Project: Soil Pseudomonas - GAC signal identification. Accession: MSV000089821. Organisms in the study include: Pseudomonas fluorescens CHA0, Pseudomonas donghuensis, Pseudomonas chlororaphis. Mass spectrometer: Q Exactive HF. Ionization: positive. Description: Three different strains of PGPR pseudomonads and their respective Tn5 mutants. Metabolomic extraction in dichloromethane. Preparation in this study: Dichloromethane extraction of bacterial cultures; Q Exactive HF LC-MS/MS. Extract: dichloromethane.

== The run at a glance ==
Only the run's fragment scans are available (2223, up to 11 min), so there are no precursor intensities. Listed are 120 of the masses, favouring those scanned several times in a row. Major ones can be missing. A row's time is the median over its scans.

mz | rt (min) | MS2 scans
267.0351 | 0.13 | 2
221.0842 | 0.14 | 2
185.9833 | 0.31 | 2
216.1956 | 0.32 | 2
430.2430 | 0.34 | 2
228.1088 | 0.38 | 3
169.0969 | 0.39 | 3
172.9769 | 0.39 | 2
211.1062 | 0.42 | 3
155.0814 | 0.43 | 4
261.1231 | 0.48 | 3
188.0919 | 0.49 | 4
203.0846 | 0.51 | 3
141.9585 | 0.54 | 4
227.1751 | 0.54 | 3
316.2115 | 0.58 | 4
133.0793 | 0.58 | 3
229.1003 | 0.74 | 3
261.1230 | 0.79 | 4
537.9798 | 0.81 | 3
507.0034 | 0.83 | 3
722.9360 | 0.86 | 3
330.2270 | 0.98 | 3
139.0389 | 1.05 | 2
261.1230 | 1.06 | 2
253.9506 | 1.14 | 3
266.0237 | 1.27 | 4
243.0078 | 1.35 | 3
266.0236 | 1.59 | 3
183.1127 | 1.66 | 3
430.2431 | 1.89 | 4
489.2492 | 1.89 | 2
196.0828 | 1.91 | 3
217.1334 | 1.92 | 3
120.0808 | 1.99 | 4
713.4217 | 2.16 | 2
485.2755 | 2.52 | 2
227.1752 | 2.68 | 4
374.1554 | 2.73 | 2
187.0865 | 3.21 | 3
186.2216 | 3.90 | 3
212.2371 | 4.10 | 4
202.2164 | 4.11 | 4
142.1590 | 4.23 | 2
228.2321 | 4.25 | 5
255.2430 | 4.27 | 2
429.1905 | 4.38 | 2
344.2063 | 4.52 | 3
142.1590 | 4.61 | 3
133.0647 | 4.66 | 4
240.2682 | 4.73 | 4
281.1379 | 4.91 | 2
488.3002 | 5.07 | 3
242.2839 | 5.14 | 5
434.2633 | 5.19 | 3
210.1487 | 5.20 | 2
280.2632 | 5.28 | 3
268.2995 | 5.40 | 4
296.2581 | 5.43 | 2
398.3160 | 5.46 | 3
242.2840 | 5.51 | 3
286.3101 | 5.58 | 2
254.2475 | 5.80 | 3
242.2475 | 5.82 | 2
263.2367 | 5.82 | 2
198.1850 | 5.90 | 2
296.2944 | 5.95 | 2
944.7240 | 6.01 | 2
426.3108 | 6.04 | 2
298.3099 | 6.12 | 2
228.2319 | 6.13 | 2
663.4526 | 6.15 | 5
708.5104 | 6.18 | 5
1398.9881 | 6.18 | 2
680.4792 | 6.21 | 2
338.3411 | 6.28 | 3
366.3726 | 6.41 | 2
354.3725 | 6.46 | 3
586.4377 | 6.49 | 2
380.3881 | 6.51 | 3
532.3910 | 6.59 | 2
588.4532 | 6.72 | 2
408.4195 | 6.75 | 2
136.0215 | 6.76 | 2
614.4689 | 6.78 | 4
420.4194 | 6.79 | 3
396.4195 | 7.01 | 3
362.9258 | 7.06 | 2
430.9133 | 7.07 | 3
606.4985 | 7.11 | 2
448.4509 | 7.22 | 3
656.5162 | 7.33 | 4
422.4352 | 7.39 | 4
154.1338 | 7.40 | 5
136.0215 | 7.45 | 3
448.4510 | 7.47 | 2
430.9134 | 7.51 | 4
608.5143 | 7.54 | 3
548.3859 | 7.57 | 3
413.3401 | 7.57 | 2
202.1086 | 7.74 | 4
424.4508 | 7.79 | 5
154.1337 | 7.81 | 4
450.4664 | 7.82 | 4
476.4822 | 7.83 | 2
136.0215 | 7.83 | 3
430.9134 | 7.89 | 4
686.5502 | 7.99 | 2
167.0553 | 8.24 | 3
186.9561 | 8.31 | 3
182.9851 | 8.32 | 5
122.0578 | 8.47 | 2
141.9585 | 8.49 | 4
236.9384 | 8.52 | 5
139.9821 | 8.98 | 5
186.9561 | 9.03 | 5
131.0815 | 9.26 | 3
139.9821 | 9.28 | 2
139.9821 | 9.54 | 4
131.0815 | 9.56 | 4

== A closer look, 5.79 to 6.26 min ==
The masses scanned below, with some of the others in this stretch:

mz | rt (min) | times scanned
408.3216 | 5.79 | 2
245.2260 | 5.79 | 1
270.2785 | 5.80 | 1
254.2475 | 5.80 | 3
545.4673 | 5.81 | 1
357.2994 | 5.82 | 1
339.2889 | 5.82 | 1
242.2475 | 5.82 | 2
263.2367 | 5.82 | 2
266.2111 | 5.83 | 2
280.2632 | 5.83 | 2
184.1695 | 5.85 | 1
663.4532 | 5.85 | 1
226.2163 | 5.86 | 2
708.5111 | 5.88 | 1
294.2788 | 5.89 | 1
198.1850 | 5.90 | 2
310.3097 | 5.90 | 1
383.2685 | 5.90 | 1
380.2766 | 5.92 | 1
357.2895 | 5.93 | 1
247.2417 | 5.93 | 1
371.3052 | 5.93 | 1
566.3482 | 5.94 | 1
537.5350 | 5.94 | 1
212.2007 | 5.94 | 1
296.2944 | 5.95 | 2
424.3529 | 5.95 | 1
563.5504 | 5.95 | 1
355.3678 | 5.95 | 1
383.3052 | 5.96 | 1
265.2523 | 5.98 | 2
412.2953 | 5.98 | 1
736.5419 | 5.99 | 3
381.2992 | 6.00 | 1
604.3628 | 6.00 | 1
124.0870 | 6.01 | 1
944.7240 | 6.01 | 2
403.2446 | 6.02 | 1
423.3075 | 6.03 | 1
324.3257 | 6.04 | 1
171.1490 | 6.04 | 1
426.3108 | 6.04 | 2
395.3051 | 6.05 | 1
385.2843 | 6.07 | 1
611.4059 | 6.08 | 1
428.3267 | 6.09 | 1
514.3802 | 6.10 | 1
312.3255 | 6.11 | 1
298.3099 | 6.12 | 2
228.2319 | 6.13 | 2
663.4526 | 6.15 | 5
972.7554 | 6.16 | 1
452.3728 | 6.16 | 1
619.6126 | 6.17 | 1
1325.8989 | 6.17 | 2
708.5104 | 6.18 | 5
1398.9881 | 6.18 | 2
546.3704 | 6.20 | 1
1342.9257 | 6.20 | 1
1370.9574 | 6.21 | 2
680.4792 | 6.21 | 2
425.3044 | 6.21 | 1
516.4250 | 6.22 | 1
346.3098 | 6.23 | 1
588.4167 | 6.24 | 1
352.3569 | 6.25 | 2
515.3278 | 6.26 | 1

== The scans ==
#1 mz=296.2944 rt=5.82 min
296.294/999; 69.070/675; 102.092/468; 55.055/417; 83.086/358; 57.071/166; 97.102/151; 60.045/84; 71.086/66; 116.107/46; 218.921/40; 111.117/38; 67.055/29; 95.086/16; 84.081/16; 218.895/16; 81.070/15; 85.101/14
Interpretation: Likely formula C19H37NO ([M+H]+, ion C19H38NO+). Estimated probability 0.87.
Fragment ions: m/z 55.055 C4H7+ | m/z 57.071 C4H9+ | m/z 60.045 C2H6NO+ | m/z 67.055 C5H7+ | m/z 69.070 C5H9+ | m/z 71.086 C5H11+ | m/z 83.086 C6H11+ | m/z 97.102 C7H13+ | m/z 102.092 C5H12NO+ | m/z 111.117 C8H15+ | m/z 116.107 C6H14NO+ | m/z 296.294 C19H38NO+ precursor

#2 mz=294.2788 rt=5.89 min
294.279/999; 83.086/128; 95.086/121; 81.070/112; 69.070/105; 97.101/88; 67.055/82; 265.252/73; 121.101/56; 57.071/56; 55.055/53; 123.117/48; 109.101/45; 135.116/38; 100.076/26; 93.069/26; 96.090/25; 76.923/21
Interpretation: Ion formula C19H36NO+; adduct and structure open. Estimated probability 1.00.
Fragment ions: m/z 55.055 C4H7+ | m/z 57.071 C4H9+ | m/z 67.055 C5H7+ | m/z 69.070 C5H9+ | m/z 81.070 C6H9+ | m/z 83.086 C6H11+ | m/z 93.069 C7H9+ | m/z 95.086 C7H11+ | m/z 97.101 C7H13+ | m/z 100.076 C5H10NO+ | m/z 109.101 C8H13+ | m/z 121.101 C9H13+ | m/z 123.117 C9H15+ | m/z 135.116 C10H15+ | m/z 265.252 C18H33O+ loss of CH3N | m/z 294.279 C19H36NO+ precursor

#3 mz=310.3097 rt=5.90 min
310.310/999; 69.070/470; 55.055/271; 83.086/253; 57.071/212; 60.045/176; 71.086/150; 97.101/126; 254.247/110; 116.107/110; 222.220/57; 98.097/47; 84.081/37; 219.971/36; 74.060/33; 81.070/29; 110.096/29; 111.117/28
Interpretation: Likely formula C20H39NO ([M+H]+, ion C20H40NO+). Estimated probability 0.79.
Fragment ions: m/z 55.055 C4H7+ | m/z 57.071 C4H9+ | m/z 60.045 C2H6NO+ | m/z 69.070 C5H9+ | m/z 71.086 C5H11+ | m/z 74.060 C3H8NO+ | m/z 81.070 C6H9+ | m/z 83.086 C6H11+ | m/z 84.081 C5H10N+ | m/z 97.101 C7H13+ | m/z 98.097 C6H12N+ | m/z 110.096 C7H12N+ | m/z 111.117 C8H15+ | m/z 116.107 C6H14NO+ | m/z 254.247 C16H32NO+ loss of C4H8 | m/z 310.310 C20H40NO+ precursor

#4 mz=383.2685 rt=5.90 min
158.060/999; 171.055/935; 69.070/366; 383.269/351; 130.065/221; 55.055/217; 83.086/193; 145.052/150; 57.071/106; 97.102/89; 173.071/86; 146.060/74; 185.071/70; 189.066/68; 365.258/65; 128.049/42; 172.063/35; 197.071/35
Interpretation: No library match. No confident formula. Low-mass fragments fit 171.055 C10H7N2O+, 146.060 C9H8NO+, 130.065 C9H8N+, 97.102 C7H13+, 83.086 C6H11+.

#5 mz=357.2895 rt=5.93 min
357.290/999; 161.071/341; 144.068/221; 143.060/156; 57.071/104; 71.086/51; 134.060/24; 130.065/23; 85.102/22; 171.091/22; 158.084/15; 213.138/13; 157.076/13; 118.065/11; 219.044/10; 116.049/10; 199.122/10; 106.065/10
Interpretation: Best ion formula, uncertain: C23H37N2O+. Estimated probability 0.65.
Fragment ions: m/z 57.071 C4H9+ | m/z 71.086 C5H11+ | m/z 85.102 C6H13+ | m/z 130.065 C9H8N+ | m/z 134.060 C8H8NO+ | m/z 143.060 C9H7N2+ | m/z 144.068 C9H8N2+• | m/z 161.071 C9H9N2O+ | m/z 171.091 C11H11N2+ | m/z 357.290 C23H37N2O+ precursor

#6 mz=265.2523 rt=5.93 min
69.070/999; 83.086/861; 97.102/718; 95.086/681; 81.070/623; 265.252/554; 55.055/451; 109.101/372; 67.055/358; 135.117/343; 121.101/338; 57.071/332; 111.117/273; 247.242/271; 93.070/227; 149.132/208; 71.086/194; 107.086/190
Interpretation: Likely formula C18H34O2 ([M+H-H2O]+, ion C18H33O+). Estimated probability 0.93. Likely class: Fatty Acyls.
Fragment ions: m/z 55.055 C4H7+ | m/z 57.071 C4H9+ | m/z 67.055 C5H7+ | m/z 69.070 C5H9+ | m/z 71.086 C5H11+ | m/z 81.070 C6H9+ | m/z 83.086 C6H11+ | m/z 93.070 C7H9+ | m/z 95.086 C7H11+ | m/z 97.102 C7H13+ | m/z 107.086 C8H11+ | m/z 109.101 C8H13+ | m/z 111.117 C8H15+ | m/z 121.101 C9H13+ | m/z 135.117 C10H15+ | m/z 149.132 C11H17+ | m/z 247.242 C18H31+ loss of H2O | m/z 265.252 C18H33O+ precursor

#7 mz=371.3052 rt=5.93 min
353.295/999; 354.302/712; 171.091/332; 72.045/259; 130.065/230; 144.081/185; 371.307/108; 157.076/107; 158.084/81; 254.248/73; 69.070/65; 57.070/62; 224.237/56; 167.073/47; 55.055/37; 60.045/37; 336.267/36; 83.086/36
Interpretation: Likely formula C24H38N2O ([M+H]+, ion C24H39N2O+). Estimated probability 0.84. Likely class: Indoles and derivatives.
Fragment ions: m/z 57.070 C4H9+ | m/z 69.070 C5H9+ | m/z 72.045 C3H6NO+ | m/z 130.065 C9H8N+ | m/z 144.081 C10H10N+ | m/z 157.076 C10H9N2+ | m/z 171.091 C11H11N2+ | m/z 224.237 C15H30N+ | m/z 254.248 C16H32NO+ | m/z 353.295 C24H37N2+ loss of H2O | m/z 354.302 C24H38N2+• | m/z 371.307 C24H39N2O+ precursor

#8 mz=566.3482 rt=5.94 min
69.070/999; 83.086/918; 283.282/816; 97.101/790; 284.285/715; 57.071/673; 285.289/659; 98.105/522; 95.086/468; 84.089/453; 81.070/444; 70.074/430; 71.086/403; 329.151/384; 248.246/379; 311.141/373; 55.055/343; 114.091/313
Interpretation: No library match. No confident formula. Low-mass fragments fit 114.091 C6H12NO+, 97.101 C7H13+, 95.086 C7H11+, 83.086 C6H11+.

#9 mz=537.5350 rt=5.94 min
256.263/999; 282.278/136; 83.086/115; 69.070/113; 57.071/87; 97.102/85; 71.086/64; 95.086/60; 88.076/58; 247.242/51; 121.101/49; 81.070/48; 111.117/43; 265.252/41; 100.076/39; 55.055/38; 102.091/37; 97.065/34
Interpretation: Ion formula C34H69N2O2+; adduct and structure open. Estimated probability 0.90. Likely class: Fatty Acyls.
Fragment ions: m/z 57.071 C4H9+ | m/z 69.070 C5H9+ | m/z 71.086 C5H11+ | m/z 81.070 C6H9+ | m/z 83.086 C6H11+ | m/z 88.076 C4H10NO+ | m/z 95.086 C7H11+ | m/z 97.102 C7H13+ | m/z 111.117 C8H15+ | m/z 121.101 C9H13+ | m/z 247.242 C18H31+ | m/z 256.263 C16H34NO+ | m/z 265.252 C18H33O+ | m/z 282.278 C18H36NO+

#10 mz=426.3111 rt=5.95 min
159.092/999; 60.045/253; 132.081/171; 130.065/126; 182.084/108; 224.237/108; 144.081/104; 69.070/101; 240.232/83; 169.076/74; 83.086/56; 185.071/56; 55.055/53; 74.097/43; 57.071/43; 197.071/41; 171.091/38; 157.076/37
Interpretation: Best ion formula, uncertain: C26H40N3O2+. Another ion of the same compound would help confirm this. Estimated probability 0.64.
Fragment ions: m/z 55.055 C4H7+ | m/z 57.071 C4H9+ | m/z 60.045 C2H6NO+ | m/z 69.070 C5H9+ | m/z 74.097 C4H12N+ | m/z 83.086 C6H11+ | m/z 130.065 C9H8N+ | m/z 132.081 C9H10N+ | m/z 144.081 C10H10N+ | m/z 159.092 C10H11N2+ | m/z 169.076 C11H9N2+ | m/z 182.084 C12H10N2+• | m/z 185.071 C11H9N2O+ | m/z 197.071 C12H9N2O+ | m/z 224.237 C15H30N+ | m/z 240.232 C15H30NO+

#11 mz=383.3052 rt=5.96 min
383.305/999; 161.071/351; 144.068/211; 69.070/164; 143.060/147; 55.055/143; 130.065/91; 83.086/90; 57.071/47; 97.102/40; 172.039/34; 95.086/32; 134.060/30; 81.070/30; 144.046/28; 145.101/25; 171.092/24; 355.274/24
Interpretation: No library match. No confident formula. Low-mass fragments fit 171.092 C11H11N2+, 161.071 C9H9N2O+, 145.101 C11H13+, 143.060 C9H7N2+, 130.065 C9H8N+, 97.102 C7H13+, 95.086 C7H11+, 83.086 C6H11+, 81.070 C6H9+.

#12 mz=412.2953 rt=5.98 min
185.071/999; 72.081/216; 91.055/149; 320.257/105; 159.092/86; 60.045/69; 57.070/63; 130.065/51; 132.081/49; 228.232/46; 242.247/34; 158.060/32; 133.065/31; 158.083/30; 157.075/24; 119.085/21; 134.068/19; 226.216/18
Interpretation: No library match. Tentative formulas, best first: C25H38N3O2+ 0.39. Low-mass fragments fit 159.092 C10H11N2+, 130.065 C9H8N+, 91.055 C7H7+.

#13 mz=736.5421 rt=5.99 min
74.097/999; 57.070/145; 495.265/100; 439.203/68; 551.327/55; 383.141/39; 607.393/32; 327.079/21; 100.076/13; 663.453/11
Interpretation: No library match. Tentative formulas, best first: C46H75NO4P+ 0.12. Low-mass fragments fit 74.097 C4H12N+.

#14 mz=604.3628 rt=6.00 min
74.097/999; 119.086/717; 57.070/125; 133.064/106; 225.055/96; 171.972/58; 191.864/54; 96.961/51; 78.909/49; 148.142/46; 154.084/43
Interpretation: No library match. No confident formula. Low-mass fragments fit 119.086 C9H11+, 57.070 C4H9+.

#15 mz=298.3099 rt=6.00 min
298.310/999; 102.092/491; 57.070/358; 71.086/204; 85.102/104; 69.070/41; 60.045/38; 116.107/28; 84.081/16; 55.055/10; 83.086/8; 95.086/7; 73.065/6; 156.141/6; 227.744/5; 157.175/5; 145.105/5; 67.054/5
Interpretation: Likely formula C19H39NO ([M+H]+, ion C19H40NO+). Estimated probability 0.96.
Fragment ions: m/z 57.070 C4H9+ | m/z 60.045 C2H6NO+ | m/z 69.070 C5H9+ | m/z 71.086 C5H11+ | m/z 85.102 C6H13+ | m/z 102.092 C5H12NO+ | m/z 116.107 C6H14NO+ | m/z 298.310 C19H40NO+ precursor

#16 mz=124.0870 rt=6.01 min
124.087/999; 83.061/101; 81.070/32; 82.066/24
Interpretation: Ion formula C6H10N3+; adduct and structure open. Estimated probability 1.00.
Fragment ions: m/z 82.066 C5H8N+ loss of CH2N2 | m/z 83.061 C4H7N2+ loss of C2H3N | m/z 124.087 C6H10N3+ precursor

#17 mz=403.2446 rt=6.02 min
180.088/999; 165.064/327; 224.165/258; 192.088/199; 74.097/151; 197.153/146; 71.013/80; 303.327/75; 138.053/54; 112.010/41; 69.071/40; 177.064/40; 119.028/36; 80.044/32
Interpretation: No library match. No confident formula. Low-mass fragments fit 74.097 C4H12N+, 71.013 C3H3O2+.

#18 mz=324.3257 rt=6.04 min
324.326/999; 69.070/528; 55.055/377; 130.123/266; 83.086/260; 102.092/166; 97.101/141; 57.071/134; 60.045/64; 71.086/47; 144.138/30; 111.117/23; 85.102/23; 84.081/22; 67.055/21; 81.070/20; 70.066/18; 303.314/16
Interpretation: Ion formula C21H42NO+; adduct and structure open. Estimated probability 1.00.
Fragment ions: m/z 55.055 C4H7+ | m/z 57.071 C4H9+ | m/z 60.045 C2H6NO+ | m/z 69.070 C5H9+ | m/z 71.086 C5H11+ | m/z 83.086 C6H11+ | m/z 84.081 C5H10N+ | m/z 85.102 C6H13+ | m/z 97.101 C7H13+ | m/z 102.092 C5H12NO+ | m/z 111.117 C8H15+ | m/z 130.123 C7H16NO+ | m/z 144.138 C8H18NO+ | m/z 324.326 C21H42NO+ precursor

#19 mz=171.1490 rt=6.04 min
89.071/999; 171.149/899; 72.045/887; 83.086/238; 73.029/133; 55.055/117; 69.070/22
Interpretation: Likely formula C9H18N2O ([M+H]+, ion C9H19N2O+). Estimated probability 0.90.
Ranked candidates for C9H18N2O [M+H]+: 3-Cyclohexyl-1,1-dimethylurea, CN(C)C(=O)NC1CCCCC1, p=0.28 | something else, p=0.72
Fragment ions: m/z 55.055 C4H7+ | m/z 72.045 C3H6NO+ loss of C6H13N | m/z 83.086 C6H11+ loss of C3H8N2O | m/z 89.071 C3H9N2O+ loss of C6H10 | m/z 171.149 C9H19N2O+ precursor

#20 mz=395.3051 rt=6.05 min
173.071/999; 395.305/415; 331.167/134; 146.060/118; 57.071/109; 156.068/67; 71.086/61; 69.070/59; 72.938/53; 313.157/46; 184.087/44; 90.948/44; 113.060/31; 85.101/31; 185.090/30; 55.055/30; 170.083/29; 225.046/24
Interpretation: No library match. Tentative formulas, best first: C26H39N2O+ 0.52. The first would be C26H38N2O as [M+H]+. Under C26H39N2O+: assigned ions: 173.071 C10H9N2O+, 146.060 C9H8NO+, 71.086 C5H11+, 69.070 C5H9+, 57.071 C4H9+.

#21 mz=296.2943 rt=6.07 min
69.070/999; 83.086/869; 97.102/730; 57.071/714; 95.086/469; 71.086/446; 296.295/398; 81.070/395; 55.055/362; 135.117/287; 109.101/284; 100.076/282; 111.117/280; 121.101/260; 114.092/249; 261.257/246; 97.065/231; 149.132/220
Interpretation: Ion formula C19H38NO+; adduct and structure open. Estimated probability 1.00. Likely class: Fatty Acyls.
Fragment ions: m/z 55.055 C4H7+ | m/z 57.071 C4H9+ | m/z 69.070 C5H9+ | m/z 71.086 C5H11+ | m/z 81.070 C6H9+ | m/z 83.086 C6H11+ | m/z 95.086 C7H11+ | m/z 97.065 C6H9O+ | m/z 97.102 C7H13+ | m/z 100.076 C5H10NO+ | m/z 109.101 C8H13+ | m/z 111.117 C8H15+ | m/z 114.092 C6H12NO+ | m/z 121.101 C9H13+ | m/z 135.117 C10H15+ | m/z 149.132 C11H17+ | m/z 261.257 C19H33+ loss of H2O + NH3 | m/z 296.295 C19H38NO+ precursor

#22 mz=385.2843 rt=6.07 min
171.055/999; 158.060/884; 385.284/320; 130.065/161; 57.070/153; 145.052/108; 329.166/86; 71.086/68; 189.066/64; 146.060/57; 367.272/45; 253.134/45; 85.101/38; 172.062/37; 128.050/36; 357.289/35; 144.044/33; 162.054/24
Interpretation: Likely formula C24H36N2O2 ([M+H]+, ion C24H37N2O2+). Estimated probability 0.80.
Fragment ions: m/z 57.070 C4H9+ | m/z 71.086 C5H11+ | m/z 130.065 C9H8N+ | m/z 145.052 C9H7NO+• | m/z 146.060 C9H8NO+ | m/z 158.060 C10H8NO+ | m/z 171.055 C10H7N2O+ | m/z 189.066 C10H9N2O2+ | m/z 385.284 C24H37N2O2+ precursor

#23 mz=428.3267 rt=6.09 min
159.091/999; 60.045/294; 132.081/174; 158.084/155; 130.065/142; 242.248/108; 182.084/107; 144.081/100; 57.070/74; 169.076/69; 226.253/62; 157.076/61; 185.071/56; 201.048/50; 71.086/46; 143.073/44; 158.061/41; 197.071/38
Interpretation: Formula only (level 4): C26H41N3O2, [M+H]+.
Fragment ions: m/z 57.070 C4H9+ | m/z 60.045 C2H6NO+ | m/z 71.086 C5H11+ | m/z 130.065 C9H8N+ | m/z 132.081 C9H10N+ | m/z 144.081 C10H10N+ | m/z 157.076 C10H9N2+ | m/z 158.061 C10H8NO+ | m/z 158.084 C10H10N2+• | m/z 159.091 C10H11N2+ | m/z 169.076 C11H9N2+ | m/z 182.084 C12H10N2+• | m/z 185.071 C11H9N2O+ | m/z 226.253 C15H32N+ | m/z 242.248 C15H32NO+

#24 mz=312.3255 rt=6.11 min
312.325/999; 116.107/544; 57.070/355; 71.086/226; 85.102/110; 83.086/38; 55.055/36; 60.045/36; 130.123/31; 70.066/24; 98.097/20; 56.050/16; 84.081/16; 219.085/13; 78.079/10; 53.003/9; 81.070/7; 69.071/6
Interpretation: Likely formula C20H41NO ([M+H]+, ion C20H42NO+). Estimated probability 0.91.
Ranked candidates for C20H41NO [M+H]+: 3,7,11,15-tetramethylhexadecanamide, CC(C)CCCC(C)CCCC(C)CCCC(C)CC(N)=O, p=0.18 | something else, p=0.82
Fragment ions: m/z 55.055 C4H7+ | m/z 57.070 C4H9+ | m/z 60.045 C2H6NO+ | m/z 70.066 C4H8N+ | m/z 71.086 C5H11+ | m/z 83.086 C6H11+ | m/z 85.102 C6H13+ | m/z 116.107 C6H14NO+ | m/z 130.123 C7H16NO+ | m/z 312.325 C20H42NO+ precursor

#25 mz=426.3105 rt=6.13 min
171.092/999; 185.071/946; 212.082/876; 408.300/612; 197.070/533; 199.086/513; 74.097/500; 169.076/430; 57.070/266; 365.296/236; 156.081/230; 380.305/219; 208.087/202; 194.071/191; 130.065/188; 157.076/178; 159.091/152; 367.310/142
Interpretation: Best ion formula, uncertain: C26H40N3O2+. Another ion of the same compound would help confirm this. Estimated probability 0.89.
Fragment ions: m/z 57.070 C4H9+ | m/z 74.097 C4H12N+ | m/z 130.065 C9H8N+ | m/z 156.081 C11H10N+ | m/z 157.076 C10H9N2+ | m/z 159.091 C10H11N2+ | m/z 169.076 C11H9N2+ | m/z 171.092 C11H11N2+ | m/z 185.071 C11H9N2O+ | m/z 194.071 C12H8N3+ | m/z 197.070 C12H9N2O+ | m/z 199.086 C12H11N2O+ | m/z 208.087 C13H10N3+ | m/z 212.082 C12H10N3O+ | m/z 365.296 C25H37N2+ loss of CH3NO2 | m/z 367.310 C25H39N2+ loss of CHNO2

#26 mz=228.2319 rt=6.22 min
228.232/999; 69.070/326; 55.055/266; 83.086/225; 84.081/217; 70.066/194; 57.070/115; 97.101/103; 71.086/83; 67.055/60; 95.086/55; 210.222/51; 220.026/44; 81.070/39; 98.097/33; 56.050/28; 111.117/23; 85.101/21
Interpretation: Likely formula C14H29NO ([M+H]+, ion C14H30NO+). Estimated probability 0.87.
Fragment ions: m/z 55.055 C4H7+ | m/z 56.050 C3H6N+ | m/z 57.070 C4H9+ | m/z 67.055 C5H7+ | m/z 69.070 C5H9+ | m/z 70.066 C4H8N+ | m/z 71.086 C5H11+ | m/z 81.070 C6H9+ | m/z 83.086 C6H11+ | m/z 84.081 C5H10N+ | m/z 85.101 C6H13+ | m/z 95.086 C7H11+ | m/z 97.101 C7H13+ | m/z 98.097 C6H12N+ | m/z 111.117 C8H15+ | m/z 210.222 C14H28N+ loss of H2O | m/z 228.232 C14H30NO+ precursor

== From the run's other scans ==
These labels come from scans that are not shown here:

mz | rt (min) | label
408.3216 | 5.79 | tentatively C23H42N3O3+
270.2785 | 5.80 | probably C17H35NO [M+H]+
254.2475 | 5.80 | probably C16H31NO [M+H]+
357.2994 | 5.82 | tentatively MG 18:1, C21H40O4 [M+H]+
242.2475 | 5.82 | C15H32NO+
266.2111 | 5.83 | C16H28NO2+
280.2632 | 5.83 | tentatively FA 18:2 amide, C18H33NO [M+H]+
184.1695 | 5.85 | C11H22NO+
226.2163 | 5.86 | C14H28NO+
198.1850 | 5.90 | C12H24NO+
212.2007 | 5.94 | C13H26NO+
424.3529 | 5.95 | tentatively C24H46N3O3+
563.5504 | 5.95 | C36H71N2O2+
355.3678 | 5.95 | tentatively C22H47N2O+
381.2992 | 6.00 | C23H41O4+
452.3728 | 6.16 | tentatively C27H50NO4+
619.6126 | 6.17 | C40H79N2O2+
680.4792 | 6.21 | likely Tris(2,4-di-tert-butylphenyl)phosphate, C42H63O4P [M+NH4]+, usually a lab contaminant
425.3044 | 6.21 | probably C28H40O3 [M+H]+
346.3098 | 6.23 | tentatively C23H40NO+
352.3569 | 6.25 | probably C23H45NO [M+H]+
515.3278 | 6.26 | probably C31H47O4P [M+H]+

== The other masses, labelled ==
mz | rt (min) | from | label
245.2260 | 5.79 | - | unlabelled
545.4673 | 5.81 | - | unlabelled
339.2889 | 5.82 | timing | probably [M+H-H2O]+ of the molecule that gives 357.2994 (tentatively MG 18:1)
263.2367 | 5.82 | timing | probably [M+H-NH3]+ of the molecule that gives 280.2632 (tentatively FA 18:2 amide)
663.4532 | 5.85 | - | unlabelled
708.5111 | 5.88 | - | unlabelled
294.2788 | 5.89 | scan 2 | C19H36NO+
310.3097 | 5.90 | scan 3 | probably C20H39NO [M+H]+
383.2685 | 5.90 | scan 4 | unlabelled
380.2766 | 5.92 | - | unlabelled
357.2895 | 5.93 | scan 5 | tentatively C23H37N2O+
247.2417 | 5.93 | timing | probably [M+H-2H2O]+ of the molecule that gives 265.2523 (C18H34O2)
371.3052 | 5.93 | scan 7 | probably C24H38N2O [M+H]+
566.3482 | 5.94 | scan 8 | unlabelled
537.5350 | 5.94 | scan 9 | C34H69N2O2+
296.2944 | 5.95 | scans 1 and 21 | probably C19H37NO [M+H]+
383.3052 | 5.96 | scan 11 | unlabelled
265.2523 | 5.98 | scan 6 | probably C18H34O2 [M+H-H2O]+
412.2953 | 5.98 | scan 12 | unlabelled
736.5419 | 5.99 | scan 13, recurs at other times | unlabelled (perhaps background, or a peak's tail)
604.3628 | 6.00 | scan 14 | unlabelled
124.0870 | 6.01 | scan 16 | C6H10N3+
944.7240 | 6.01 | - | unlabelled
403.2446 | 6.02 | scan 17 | unlabelled
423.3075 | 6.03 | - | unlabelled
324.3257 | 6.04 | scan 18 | C21H42NO+
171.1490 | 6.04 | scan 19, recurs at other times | probably C9H18N2O [M+H]+ (perhaps background, or a peak's tail)
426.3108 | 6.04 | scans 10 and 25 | tentatively C26H40N3O2+
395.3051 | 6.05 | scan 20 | unlabelled
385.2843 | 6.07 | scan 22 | probably C24H36N2O2 [M+H]+
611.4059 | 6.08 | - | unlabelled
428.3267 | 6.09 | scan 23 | probably C26H41N3O2 [M+H]+
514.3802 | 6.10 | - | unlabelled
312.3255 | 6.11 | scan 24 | probably C20H41NO [M+H]+
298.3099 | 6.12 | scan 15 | probably C19H39NO [M+H]+
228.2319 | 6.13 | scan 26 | probably C14H29NO [M+H]+
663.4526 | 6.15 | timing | probably [M+H]+ of the molecule that gives 680.4792 (likely Tris(2,4-di-tert-butylphenyl)phosphate), usually a lab contaminant
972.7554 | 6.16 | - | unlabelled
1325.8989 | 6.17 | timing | probably [2M+H]+ of the molecule that gives 680.4792 (likely Tris(2,4-di-tert-butylphenyl)phosphate), usually a lab contaminant
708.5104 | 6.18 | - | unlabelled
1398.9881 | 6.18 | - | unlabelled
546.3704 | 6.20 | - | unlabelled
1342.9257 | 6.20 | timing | probably [2M+NH4]+ of the molecule that gives 680.4792 (likely Tris(2,4-di-tert-butylphenyl)phosphate), usually a lab contaminant
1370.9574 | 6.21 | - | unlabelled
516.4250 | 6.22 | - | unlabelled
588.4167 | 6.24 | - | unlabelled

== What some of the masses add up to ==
- At 5.82 min, 2 masses probably come from one molecule, tentatively MG 18:1 (C21H40O4): 357.2994 [M+H]+ and 339.2889 [M+H-H2O]+.
- At 5.83 min, 2 masses probably come from one molecule, tentatively FA 18:2 amide (C18H33NO): 280.2632 [M+H]+ and 263.2367 [M+H-NH3]+.
- At 5.98 min, 2 masses probably come from one molecule, C18H34O2: 265.2523 [M+H-H2O]+ and 247.2417 [M+H-2H2O]+.
- At 6.21 min, 4 masses probably come from one molecule, likely Tris(2,4-di-tert-butylphenyl)phosphate (C42H63O4P), usually a lab contaminant: 680.4792 [M+NH4]+, 663.4526 [M+H]+, 1325.8989 [2M+H]+ and 1342.9257 [2M+NH4]+.